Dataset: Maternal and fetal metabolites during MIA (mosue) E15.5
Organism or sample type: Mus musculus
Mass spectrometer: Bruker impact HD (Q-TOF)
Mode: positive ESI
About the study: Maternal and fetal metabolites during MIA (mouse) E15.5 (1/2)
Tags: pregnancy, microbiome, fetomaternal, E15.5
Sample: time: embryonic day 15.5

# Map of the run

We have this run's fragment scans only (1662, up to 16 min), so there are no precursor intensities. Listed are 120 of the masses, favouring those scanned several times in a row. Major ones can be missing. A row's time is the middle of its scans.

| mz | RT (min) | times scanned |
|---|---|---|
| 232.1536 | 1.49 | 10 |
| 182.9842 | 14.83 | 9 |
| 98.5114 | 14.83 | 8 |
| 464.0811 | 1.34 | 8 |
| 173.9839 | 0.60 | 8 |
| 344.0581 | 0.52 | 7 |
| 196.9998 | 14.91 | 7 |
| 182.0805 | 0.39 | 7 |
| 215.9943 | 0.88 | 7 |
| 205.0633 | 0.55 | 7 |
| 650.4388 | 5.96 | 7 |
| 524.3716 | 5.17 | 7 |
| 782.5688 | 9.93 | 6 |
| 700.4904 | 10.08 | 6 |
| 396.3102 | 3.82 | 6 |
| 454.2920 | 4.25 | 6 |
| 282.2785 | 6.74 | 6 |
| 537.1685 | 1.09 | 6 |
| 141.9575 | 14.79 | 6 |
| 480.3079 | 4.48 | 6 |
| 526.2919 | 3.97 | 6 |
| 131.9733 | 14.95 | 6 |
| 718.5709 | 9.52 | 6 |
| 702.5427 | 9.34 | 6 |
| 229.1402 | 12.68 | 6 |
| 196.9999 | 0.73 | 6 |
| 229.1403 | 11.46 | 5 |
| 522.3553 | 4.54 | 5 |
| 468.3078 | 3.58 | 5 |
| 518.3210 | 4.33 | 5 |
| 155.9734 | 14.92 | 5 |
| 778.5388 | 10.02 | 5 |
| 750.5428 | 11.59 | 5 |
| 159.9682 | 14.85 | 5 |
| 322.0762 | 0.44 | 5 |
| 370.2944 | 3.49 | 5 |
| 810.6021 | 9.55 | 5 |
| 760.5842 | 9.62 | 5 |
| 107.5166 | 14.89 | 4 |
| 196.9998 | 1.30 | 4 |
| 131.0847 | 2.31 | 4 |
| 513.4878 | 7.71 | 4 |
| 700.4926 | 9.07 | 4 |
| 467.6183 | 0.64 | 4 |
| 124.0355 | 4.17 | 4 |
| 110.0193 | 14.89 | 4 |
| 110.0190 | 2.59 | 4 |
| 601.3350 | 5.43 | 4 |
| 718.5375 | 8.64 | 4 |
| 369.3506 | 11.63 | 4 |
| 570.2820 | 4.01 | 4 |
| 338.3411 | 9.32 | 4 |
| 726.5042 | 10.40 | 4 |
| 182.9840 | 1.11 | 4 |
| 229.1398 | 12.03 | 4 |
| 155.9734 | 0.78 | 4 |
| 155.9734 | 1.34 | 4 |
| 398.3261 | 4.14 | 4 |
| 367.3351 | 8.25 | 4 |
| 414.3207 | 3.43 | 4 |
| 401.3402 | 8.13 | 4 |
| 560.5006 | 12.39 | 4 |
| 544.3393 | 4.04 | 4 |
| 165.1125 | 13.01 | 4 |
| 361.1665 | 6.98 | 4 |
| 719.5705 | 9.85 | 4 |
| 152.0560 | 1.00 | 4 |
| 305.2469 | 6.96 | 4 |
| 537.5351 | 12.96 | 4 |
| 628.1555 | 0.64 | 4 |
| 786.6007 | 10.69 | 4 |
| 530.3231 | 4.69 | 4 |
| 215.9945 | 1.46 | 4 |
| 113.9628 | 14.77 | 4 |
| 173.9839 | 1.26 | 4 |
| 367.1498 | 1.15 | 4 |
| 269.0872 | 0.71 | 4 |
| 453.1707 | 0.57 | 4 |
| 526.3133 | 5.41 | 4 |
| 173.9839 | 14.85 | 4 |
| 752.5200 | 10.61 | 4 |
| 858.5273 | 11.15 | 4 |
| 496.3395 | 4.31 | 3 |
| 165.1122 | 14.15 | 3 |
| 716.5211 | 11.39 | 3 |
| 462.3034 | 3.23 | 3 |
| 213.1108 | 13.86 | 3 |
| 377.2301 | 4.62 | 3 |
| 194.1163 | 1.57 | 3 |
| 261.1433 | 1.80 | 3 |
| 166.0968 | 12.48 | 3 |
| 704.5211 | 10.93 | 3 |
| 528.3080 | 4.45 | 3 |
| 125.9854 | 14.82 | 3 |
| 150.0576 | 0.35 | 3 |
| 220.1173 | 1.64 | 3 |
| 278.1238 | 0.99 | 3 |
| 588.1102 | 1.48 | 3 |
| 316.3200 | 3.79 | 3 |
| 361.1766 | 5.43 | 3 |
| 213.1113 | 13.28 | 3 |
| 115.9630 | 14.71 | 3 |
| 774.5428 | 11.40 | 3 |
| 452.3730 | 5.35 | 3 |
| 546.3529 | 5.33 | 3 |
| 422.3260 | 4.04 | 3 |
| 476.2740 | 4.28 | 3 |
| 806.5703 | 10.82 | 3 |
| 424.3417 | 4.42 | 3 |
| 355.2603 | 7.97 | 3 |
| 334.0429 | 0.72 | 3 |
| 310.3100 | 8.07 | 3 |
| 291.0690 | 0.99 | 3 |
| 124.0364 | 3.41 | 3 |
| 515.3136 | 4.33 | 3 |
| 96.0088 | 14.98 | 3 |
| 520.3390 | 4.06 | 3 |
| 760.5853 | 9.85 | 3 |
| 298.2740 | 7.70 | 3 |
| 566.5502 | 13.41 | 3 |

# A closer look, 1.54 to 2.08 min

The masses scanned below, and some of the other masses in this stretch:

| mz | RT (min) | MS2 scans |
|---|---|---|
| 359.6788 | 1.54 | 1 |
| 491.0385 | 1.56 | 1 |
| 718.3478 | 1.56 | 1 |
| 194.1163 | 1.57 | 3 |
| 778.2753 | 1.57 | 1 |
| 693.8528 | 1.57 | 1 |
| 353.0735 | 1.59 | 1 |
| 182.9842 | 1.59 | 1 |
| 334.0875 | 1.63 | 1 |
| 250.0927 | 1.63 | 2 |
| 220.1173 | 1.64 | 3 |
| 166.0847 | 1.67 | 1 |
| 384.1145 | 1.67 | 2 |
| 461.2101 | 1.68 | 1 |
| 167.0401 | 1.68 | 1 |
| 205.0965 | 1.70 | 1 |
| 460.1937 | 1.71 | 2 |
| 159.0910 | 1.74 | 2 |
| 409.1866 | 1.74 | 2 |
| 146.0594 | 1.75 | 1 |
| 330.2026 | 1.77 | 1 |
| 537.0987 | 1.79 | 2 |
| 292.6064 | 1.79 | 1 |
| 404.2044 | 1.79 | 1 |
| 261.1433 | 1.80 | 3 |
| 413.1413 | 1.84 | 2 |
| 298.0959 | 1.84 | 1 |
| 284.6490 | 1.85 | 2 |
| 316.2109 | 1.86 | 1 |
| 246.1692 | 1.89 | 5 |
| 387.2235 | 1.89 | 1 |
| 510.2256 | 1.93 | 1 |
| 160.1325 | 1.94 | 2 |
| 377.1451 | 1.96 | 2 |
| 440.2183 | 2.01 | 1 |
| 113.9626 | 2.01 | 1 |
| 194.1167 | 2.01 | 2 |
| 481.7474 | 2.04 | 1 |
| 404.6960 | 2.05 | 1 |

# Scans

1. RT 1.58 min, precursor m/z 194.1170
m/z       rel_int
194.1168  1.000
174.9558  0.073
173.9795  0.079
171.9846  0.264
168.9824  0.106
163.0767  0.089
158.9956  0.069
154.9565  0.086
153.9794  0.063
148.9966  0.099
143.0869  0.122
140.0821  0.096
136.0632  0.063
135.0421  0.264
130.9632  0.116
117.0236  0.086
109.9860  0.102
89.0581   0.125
Ion formula probably C11H16NO2+.

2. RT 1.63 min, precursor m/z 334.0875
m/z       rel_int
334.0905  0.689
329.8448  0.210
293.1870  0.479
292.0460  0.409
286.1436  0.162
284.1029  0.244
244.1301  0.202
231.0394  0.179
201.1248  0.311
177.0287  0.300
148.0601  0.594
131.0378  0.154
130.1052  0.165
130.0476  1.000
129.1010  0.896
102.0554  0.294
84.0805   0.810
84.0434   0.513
Low-mass fragments fit 84.0805 C5H10N+, 84.0434 C4H6NO+. Often a marker: 84.0805 (lysine or pipecolate immonium), 84.0434 (glutamate or glutamine fragment); isomers are possible.

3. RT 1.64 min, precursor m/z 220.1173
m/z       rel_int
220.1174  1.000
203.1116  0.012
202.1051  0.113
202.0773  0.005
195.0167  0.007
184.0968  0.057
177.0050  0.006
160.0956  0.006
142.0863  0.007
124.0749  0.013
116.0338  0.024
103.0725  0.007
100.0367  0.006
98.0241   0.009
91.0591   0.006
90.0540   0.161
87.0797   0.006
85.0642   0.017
C9H17NO5, seen as [M+H]+. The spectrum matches pantothenic acid, CC(C)(CO)C(O)C(=O)NCCC(=O)O (MSI level 2). Isomers are not excluded. Class: Organic oxygen compounds / Organooxygen compounds.
Peak formulas, by exact mass: m/z 85.0642 C5H9O+ loss of C4H9NO4 | m/z 87.0797 C5H11O+ loss of C4H7NO4 | m/z 90.0540 C3H8NO2+ loss of C6H10O3 | m/z 98.0241 C4H4NO2+ | m/z 116.0338 C4H6NO3+ loss of C5H12O2 | m/z 124.0749 C7H10NO+ | m/z 142.0863 C7H12NO2+ loss of C2H6O3 | m/z 160.0956 C7H14NO3+ loss of C2H4O2 | m/z 184.0968 C9H14NO3+ loss of 2 H2O | m/z 220.1174 C9H18NO5+ (precursor)

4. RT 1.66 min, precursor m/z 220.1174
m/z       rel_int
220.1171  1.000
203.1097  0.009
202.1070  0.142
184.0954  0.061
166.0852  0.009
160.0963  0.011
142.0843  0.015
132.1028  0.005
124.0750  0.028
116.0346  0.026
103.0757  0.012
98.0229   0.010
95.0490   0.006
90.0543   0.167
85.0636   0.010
Putatively pantothenic acid (C9H17NO5, [M+H]+): CC(C)(CO)C(O)C(=O)NCCC(=O)O Stereochemistry is not determined. Class: Organooxygen compounds.
Peak formulas, by exact mass: m/z 85.0636 C5H9O+ loss of C4H9NO4 | m/z 90.0543 C3H8NO2+ loss of C6H10O3 | m/z 95.0490 C6H7O+ | m/z 98.0229 C4H4NO2+ | m/z 103.0757 C5H11O2+ loss of C4H7NO3 | m/z 116.0346 C4H6NO3+ loss of C5H12O2 | m/z 124.0750 C7H10NO+ | m/z 160.0963 C7H14NO3+ loss of C2H4O2 | m/z 166.0852 C9H12NO2+ loss of 3 H2O | m/z 184.0954 C9H14NO3+ loss of 2 H2O | m/z 202.1070 C9H16NO4+ loss of H2O | m/z 220.1171 C9H18NO5+ (precursor)

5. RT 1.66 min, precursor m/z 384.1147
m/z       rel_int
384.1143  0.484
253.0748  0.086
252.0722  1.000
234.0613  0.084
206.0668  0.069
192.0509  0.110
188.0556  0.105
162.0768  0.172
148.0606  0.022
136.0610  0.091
Putatively S-N6-succinyladenosine (C14H17N5O8, [M+H]+): O=C(O)C(CC(=O)O)Nc1ncnc2c1ncn2C1OC(CO)C(O)C1O Regioisomers cannot be ruled out by MS2. Class: Purine nucleosides.
Peak formulas, by exact mass: m/z 136.0610 C5H6N5+ protonated adenine | m/z 162.0768 C7H8N5+ | m/z 188.0556 C8H6N5O+ loss of C6H12O7 | m/z 192.0509 C7H6N5O2+ loss of C7H12O6 | m/z 206.0668 C8H8N5O2+ loss of C6H10O6 | m/z 234.0613 C9H8N5O3+ loss of C5H10O5 | m/z 252.0722 C9H10N5O4+ loss of C5H8O4 | m/z 384.1143 C14H18N5O8+ (precursor)

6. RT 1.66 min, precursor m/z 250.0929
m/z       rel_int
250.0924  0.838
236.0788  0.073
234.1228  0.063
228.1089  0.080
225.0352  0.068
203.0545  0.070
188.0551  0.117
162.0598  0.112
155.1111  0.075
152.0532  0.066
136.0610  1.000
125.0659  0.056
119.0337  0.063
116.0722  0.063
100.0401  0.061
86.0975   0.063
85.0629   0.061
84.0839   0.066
Ion formula probably C10H12N5O3+. (p = 0.55).
Peak formulas, by exact mass: m/z 119.0337 C5H3N4+ loss of C5H9NO3 | m/z 136.0610 C5H6N5+ loss of C5H6O3 | m/z 188.0551 C8H6N5O+ loss of C2H6O2 | m/z 203.0545 C9H7N4O2+ loss of CH5NO | m/z 250.0924 C10H12N5O3+ (precursor)

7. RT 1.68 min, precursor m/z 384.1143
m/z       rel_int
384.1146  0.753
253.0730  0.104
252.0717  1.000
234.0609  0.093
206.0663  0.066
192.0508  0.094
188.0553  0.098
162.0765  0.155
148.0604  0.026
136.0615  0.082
[M+H]+, C14H17N5O8, O=C(O)CC(Nc1ncnc2c1ncn2C1OC(CO)C(O)C1O)C(=O)O, S-N6-succinyladenosine [level 2]. Compound class: Nucleosides, nucleotides, and analogues / Purine nucleosides.
Peak formulas, by exact mass: m/z 136.0615 C5H6N5+ protonated adenine | m/z 162.0765 C7H8N5+ | m/z 192.0508 C7H6N5O2+ loss of C7H12O6 | m/z 206.0663 C8H8N5O2+ loss of C6H10O6 | m/z 252.0717 C9H10N5O4+ loss of C5H8O4 | m/z 384.1146 C14H18N5O8+ (precursor)

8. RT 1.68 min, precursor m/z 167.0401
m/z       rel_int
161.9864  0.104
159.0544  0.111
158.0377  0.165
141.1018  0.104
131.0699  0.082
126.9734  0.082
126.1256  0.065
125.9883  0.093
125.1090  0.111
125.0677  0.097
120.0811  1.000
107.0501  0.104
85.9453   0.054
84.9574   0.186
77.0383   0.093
Unassigned.

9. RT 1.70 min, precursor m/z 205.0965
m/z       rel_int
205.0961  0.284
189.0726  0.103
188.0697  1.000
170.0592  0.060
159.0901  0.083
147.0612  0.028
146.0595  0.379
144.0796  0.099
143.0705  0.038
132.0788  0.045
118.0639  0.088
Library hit: Tryptophan; C11H12N2O2; [M+H]+; NC(Cc1c[nH]c2ccccc12)C(=O)O. The isomer O=C(O)CNCc1c[nH]c2ccccc12 fits about as well. (Indoles and derivatives).
Peak formulas, by exact mass: m/z 118.0639 C8H8N+ loss of C3H5NO2 | m/z 144.0796 C10H10N+ loss of CH3NO2 | m/z 146.0595 C9H8NO+ loss of C2H5NO | m/z 159.0901 C10H11N2+ loss of CH2O2 | m/z 170.0592 C11H8NO+ loss of H2O + NH3 | m/z 188.0697 C11H10NO2+ loss of NH3 | m/z 205.0961 C11H13N2O2+ (precursor)

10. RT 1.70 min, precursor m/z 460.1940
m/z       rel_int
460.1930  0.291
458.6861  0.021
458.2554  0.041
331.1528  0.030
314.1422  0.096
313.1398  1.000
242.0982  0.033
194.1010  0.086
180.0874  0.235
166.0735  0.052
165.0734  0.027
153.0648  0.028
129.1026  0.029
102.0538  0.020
Best structure, with high confidence: 5-methyltetrahydrofolic acid, CN1c2c(nc(N)[nH]c2=O)NCC1CNc1ccc(C(=O)NC(CCC(=O)O)C(=O)O)cc1 (C20H25N7O6, [M+H]+). (p = 0.93). Likely class: Pteridines and derivatives.
Structure candidates for C20H25N7O6 [M+H]+, most likely first: 5-methyltetrahydrofolic acid, CN1c2c(nc(N)[nH]c2=O)NCC1CNc1ccc(C(=O)NC(CCC(=O)O)C(=O)O)cc1 (93%) | none of these (7%)
Peak formulas, by exact mass: m/z 180.0874 C7H10N5O+ | m/z 194.1010 C7H16NO5+ | m/z 313.1398 C15H17N6O2+ loss of C5H9NO4 | m/z 460.1930 C20H26N7O6+ (precursor)

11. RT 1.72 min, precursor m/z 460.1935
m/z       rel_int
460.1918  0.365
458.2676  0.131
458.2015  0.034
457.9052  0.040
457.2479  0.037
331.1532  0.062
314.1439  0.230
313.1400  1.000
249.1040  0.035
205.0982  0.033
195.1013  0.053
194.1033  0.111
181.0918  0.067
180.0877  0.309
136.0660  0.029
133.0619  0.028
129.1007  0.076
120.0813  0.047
Best structure, with high confidence: 5-methyltetrahydrofolic acid, CN1c2c(nc(N)[nH]c2=O)NCC1CNc1ccc(C(=O)NC(CCC(=O)O)C(=O)O)cc1 (C20H25N7O6, [M+H]+). (p = 0.91). Likely class: Pteridines and derivatives.
Structure candidates for C20H25N7O6 [M+H]+, most likely first: 5-methyltetrahydrofolic acid, CN1c2c(nc(N)[nH]c2=O)NCC1CNc1ccc(C(=O)NC(CCC(=O)O)C(=O)O)cc1 (91%) | none of these (9%)
Peak formulas, by exact mass: m/z 129.1007 C6H13N2O+ | m/z 180.0877 C7H10N5O+ | m/z 194.1033 C8H12N5O+ | m/z 195.1013 C11H15O3+ | m/z 313.1400 C15H17N6O2+ loss of C5H9NO4 | m/z 460.1918 C20H26N7O6+ (precursor)

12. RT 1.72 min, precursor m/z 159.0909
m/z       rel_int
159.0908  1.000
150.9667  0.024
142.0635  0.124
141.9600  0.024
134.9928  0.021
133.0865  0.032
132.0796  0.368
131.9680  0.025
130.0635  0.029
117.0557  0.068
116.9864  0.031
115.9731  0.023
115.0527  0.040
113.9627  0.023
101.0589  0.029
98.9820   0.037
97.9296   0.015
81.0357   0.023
Likely formula C10H10N2 ([M+H]+, ion C10H11N2+). This scan alone may not settle the call. (p = 0.89).
Structure candidates for C10H10N2 [M+H]+, most likely first: 1,2,3,4-tetrahydropyrrolo[2,3-b]indole, c1ccc2c3c([nH]c2c1)NCC3 (26%) | 4-(1H-pyridin-4-ylidene)-1H-pyridine, C1=CC(=C2C=CNC=C2)C=CN1 (6%) | 3-(aziridin-2-yl)-1H-indole, c1ccc2c(C3CN3)c[nH]c2c1 (4%) | 1,2,3,4-tetrahydropyrrolo[3,4-b]indole, c1ccc2c3c([nH]c2c1)CNC3 (4%) | 2-(1H-indol-3-yl)ethanimine, N=CCc1c[nH]c2ccccc12 (3%) | none of these (57%)
Peak formulas, by exact mass: m/z 115.0527 C9H7+ loss of CH4N2 | m/z 130.0635 C9H8N+ loss of CH3N | m/z 132.0796 C9H10N+ loss of HCN | m/z 142.0635 C10H8N+ loss of NH3 | m/z 159.0908 C10H11N2+ (precursor)

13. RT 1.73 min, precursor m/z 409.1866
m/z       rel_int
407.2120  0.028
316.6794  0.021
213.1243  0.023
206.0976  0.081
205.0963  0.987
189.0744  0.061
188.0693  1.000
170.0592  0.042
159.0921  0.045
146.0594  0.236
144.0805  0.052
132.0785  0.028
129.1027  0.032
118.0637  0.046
Comes out with scan 9, and together they fit one molecule, C11H12N2O2, as [M+H]+ there and [2M+H]+ here. The ion is then C22H25N4O4+.
Peak formulas, by exact mass: m/z 118.0637 C8H8N+ | m/z 144.0805 C10H10N+ | m/z 146.0594 C9H8NO+ | m/z 170.0592 C11H8NO+ | m/z 188.0693 C11H10NO2+ | m/z 205.0963 C11H13N2O2+

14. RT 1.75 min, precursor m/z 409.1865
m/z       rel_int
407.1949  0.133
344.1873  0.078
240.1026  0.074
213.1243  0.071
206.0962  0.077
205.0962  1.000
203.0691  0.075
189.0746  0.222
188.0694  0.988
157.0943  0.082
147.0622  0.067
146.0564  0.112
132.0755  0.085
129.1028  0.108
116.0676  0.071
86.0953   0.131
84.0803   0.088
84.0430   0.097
Comes out with scan 9, and the two masses fit one molecule, C11H12N2O2, as [M+H]+ there and [2M+H]+ here. So this ion is probably C22H25N4O4+.
Peak formulas, by exact mass: m/z 84.0803 C5H10N+ | m/z 86.0953 C5H12N+ | m/z 132.0755 C4H10N3O2+ | m/z 188.0694 C11H10NO2+ | m/z 203.0691 C12H11O3+ | m/z 205.0962 C11H13N2O2+ | m/z 206.0962 C15H12N+

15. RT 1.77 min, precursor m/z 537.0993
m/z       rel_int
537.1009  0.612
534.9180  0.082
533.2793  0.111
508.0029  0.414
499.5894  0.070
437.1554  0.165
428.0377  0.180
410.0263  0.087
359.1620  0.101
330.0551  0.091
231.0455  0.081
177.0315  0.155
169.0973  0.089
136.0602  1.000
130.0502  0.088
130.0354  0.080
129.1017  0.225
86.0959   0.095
Low-mass fragments fit 129.1017 C6H13N2O+, 86.0959 C5H12N+.

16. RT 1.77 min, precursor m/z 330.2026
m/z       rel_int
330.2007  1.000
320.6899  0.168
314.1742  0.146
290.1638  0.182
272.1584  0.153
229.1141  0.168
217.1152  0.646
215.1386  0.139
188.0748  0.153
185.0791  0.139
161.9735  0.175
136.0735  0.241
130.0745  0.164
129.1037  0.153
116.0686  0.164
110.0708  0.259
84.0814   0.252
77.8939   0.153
Ion formula probably C15H28N3O5+. This spectrum alone may not be enough to confirm it.

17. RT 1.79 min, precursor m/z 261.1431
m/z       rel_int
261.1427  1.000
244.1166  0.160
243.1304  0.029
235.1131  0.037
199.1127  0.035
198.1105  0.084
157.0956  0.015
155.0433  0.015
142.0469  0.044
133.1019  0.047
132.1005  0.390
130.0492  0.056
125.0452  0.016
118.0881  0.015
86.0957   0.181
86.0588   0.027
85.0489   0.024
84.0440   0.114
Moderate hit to gamma-Glutamylleucine, CC(C)CC(NC(=O)CCC(N)C(=O)O)C(=O)O; C11H20N2O5 as [M+H]+. The formula is firmer than the structure. Class: Organic acids and derivatives / Carboxylic acids and derivatives.
Peak formulas, by exact mass: m/z 84.0440 C4H6NO+ loss of C7H15NO4 | m/z 86.0588 C4H8NO+ loss of C7H13NO4 | m/z 86.0957 C5H12N+ loss of C6H9NO5 | m/z 130.0492 C5H8NO3+ loss of C6H13NO2 | m/z 132.1005 C6H14NO2+ loss of C5H7NO3 | m/z 198.1105 C10H16NO3+ loss of CH5NO2 | m/z 244.1166 C11H18NO5+ loss of NH3 | m/z 261.1427 C11H21N2O5+ (precursor)

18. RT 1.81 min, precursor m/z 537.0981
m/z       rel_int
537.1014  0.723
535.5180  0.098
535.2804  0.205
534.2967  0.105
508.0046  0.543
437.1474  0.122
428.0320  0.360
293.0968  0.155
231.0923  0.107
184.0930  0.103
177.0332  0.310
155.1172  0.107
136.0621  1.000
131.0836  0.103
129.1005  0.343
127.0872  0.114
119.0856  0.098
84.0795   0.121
Low-mass fragments fit 155.1172 C8H15N2O+, 119.0856 C9H11+, 84.0795 C5H10N+.

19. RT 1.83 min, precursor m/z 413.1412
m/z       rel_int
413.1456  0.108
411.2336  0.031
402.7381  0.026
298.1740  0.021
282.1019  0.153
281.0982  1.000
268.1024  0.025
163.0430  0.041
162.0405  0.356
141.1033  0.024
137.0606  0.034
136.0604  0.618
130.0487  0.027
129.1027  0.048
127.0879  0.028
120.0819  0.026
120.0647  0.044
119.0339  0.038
[M+H]+ of C15H20N6O8. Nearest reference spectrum N6-Threonylcarbamoyladenosine, OC(C)C(NC(=O)Nc1ncnc2c1ncn2C1OC(CO)C(O)C1O)C(=O)O; the fit is partial, so an isomer is as likely. Class: Nucleosides, nucleotides, and analogues > Purine nucleosides.
Peak formulas, by exact mass: m/z 120.0647 C4H10NO3+ | m/z 162.0405 C6H4N5O+ | m/z 281.0982 C10H13N6O4+ loss of C5H8O4

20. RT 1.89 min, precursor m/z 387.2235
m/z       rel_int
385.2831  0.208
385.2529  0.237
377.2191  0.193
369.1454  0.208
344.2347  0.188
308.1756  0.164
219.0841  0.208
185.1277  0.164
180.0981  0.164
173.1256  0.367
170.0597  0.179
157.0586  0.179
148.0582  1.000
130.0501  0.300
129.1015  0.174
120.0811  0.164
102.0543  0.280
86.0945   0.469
Low-mass fragments fit 130.0501 C5H8NO3+, 102.0543 C4H8NO2+.

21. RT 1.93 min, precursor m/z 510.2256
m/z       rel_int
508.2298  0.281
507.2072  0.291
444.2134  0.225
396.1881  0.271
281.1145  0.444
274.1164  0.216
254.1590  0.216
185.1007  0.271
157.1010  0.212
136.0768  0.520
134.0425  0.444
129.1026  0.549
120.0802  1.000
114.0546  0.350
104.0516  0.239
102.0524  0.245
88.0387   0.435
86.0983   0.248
Low-mass fragments fit 157.1010 C12H13+, 120.0802 C8H10N+, 114.0546 C5H8NO2+, 88.0387 C3H6NO2+. Often a marker: 120.0802 (phenylalanine immonium); isomers are possible.

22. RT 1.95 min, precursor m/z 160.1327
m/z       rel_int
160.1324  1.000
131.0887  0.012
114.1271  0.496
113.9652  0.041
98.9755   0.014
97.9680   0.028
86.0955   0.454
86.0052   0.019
Composition C8H18NO2+; not identified further. (p = 1.00). Likely class: Carboxylic acids and derivatives.
Peak formulas, by exact mass: m/z 86.0955 C5H12N+ loss of C3H6O2 | m/z 114.1271 C7H16N+ loss of CH2O2 | m/z 160.1324 C8H18NO2+ (precursor)

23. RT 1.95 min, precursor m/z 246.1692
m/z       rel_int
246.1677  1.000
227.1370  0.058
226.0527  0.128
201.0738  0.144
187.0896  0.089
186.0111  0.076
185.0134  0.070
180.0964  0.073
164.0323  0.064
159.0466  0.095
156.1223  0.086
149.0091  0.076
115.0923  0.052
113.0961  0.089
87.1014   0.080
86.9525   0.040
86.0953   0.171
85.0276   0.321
Ion formula probably C12H24NO4+.

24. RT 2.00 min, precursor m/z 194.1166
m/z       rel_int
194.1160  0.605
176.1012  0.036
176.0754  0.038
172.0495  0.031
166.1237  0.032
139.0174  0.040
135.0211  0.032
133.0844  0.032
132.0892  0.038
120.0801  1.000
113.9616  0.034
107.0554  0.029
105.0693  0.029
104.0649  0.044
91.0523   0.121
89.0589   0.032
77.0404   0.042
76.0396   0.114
[M+H]+ of C11H15NO2, probably Ethyl L-phenylalanate, CCOC(=O)C(N)Cc1ccccc1. (p = 0.76). Likely class: Carboxylic acids and derivatives. This scan alone may not settle the call.
Structure candidates for C11H15NO2 [M+H]+, most likely first: Ethyl L-phenylalanate, CCOC(=O)C(N)Cc1ccccc1 (76%) | none of these (24%)
Peak formulas, by exact mass: m/z 76.0396 C2H6NO2+ loss of C9H10 | m/z 120.0801 C8H10N+ phenylalanine immonium | m/z 194.1160 C11H16NO2+ (precursor)

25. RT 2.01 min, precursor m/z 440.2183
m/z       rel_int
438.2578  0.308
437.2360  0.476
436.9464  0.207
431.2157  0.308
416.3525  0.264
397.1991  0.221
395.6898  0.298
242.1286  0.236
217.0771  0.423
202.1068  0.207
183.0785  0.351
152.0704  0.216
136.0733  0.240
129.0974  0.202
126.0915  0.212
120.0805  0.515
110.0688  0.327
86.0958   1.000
Low-mass fragments fit 152.0704 C8H10NO2+, 126.0915 C7H12NO+, 120.0805 C8H10N+, 86.0958 C5H12N+. Often a marker: 120.0805 (phenylalanine immonium), 86.0958 (leucine or isoleucine immonium); isomers are possible.

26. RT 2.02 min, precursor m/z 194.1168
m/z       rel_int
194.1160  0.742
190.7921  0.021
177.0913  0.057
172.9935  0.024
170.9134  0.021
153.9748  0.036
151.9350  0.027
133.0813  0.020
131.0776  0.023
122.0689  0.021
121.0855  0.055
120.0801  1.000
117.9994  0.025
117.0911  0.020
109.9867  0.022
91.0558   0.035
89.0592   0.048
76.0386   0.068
Likely formula C11H15NO2 ([M+H]+, ion C11H16NO2+). This scan alone may not settle the call. (p = 0.88).
Peak formulas, by exact mass: m/z 76.0386 C2H6NO2+ loss of C9H10 | m/z 120.0801 C8H10N+ loss of C3H6O2 | m/z 194.1160 C11H16NO2+ (precursor)

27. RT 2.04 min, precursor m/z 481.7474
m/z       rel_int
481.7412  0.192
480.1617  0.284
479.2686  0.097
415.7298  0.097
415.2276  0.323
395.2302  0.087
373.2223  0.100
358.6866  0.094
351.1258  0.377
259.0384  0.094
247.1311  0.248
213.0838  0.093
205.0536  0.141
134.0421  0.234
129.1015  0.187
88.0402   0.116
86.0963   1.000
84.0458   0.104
Low-mass fragments fit 86.0963 C5H12N+. Often a marker: 86.0963 (leucine or isoleucine immonium); isomers are possible.

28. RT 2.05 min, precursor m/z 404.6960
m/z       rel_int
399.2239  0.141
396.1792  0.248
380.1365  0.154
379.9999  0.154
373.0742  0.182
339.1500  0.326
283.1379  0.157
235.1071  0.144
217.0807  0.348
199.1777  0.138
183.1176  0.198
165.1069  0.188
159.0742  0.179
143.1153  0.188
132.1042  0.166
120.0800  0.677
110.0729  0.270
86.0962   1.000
Low-mass fragments fit 120.0800 C8H10N+, 86.0962 C5H12N+. Often a marker: 120.0800 (phenylalanine immonium), 86.0962 (leucine or isoleucine immonium); isomers are possible.

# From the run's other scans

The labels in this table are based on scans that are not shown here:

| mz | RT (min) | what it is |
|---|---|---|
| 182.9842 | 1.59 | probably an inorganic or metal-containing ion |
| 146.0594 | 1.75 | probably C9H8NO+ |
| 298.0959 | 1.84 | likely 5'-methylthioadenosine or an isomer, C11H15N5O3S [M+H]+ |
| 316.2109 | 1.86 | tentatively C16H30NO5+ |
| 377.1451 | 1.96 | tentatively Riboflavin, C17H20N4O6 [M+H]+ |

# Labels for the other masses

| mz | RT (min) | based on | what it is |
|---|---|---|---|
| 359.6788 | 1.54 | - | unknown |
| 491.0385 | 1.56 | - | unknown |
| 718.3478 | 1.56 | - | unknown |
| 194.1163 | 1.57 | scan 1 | tentatively C11H16NO2+ |
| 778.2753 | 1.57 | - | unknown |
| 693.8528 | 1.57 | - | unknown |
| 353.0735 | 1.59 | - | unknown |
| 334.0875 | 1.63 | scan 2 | unknown |
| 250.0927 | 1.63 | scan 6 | tentatively C10H12N5O3+ |
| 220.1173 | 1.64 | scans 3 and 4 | putatively pantothenic acid, C9H17NO5 [M+H]+ |
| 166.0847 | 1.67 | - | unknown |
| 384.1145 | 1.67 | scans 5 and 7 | putatively S-N6-succinyladenosine, C14H17N5O8 [M+H]+ |
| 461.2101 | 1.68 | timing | probably [2M+Na]+ of the molecule that gives 220.1173 (putatively pantothenic acid) |
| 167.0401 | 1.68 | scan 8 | unknown |
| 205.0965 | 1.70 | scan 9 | putatively Tryptophan or an isomer, C11H12N2O2 [M+H]+ |
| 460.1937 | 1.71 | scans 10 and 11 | 5-methyltetrahydrofolic acid, C20H25N7O6 [M+H]+ |
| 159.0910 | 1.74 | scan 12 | probably C10H10N2 [M+H]+ |
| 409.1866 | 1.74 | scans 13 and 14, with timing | probably [2M+H]+ of the molecule that gives 205.0965 (putatively Tryptophan or an isomer) |
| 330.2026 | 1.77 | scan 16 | tentatively C15H28N3O5+ |
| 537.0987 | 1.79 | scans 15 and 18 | unknown |
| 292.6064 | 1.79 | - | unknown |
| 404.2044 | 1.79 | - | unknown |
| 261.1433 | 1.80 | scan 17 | tentatively gamma-Glutamylleucine or an isomer, C11H20N2O5 [M+H]+ |
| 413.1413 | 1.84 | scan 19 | tentatively N6-Threonylcarbamoyladenosine or an isomer, C15H20N6O8 [M+H]+ |
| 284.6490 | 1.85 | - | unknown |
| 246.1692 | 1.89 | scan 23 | tentatively C12H24NO4+ |
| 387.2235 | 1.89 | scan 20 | unknown |
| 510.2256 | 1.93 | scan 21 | unknown |
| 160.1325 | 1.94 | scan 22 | C8H18NO2+ |
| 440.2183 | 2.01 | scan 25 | unknown |
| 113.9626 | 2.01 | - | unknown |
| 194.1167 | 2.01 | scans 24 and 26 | likely Ethyl L-phenylalanate, C11H15NO2 [M+H]+ |
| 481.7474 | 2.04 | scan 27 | unknown |
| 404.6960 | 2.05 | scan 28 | unknown |

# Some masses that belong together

- At 1.64 min, 2 masses probably come from one molecule, putatively pantothenic acid (C9H17NO5): 220.1173 [M+H]+ and 461.2101 [2M+Na]+.
- At 1.70 min, 2 masses probably come from one molecule, putatively Tryptophan or an isomer (C11H12N2O2): 205.0965 [M+H]+ and 409.1866 [2M+H]+.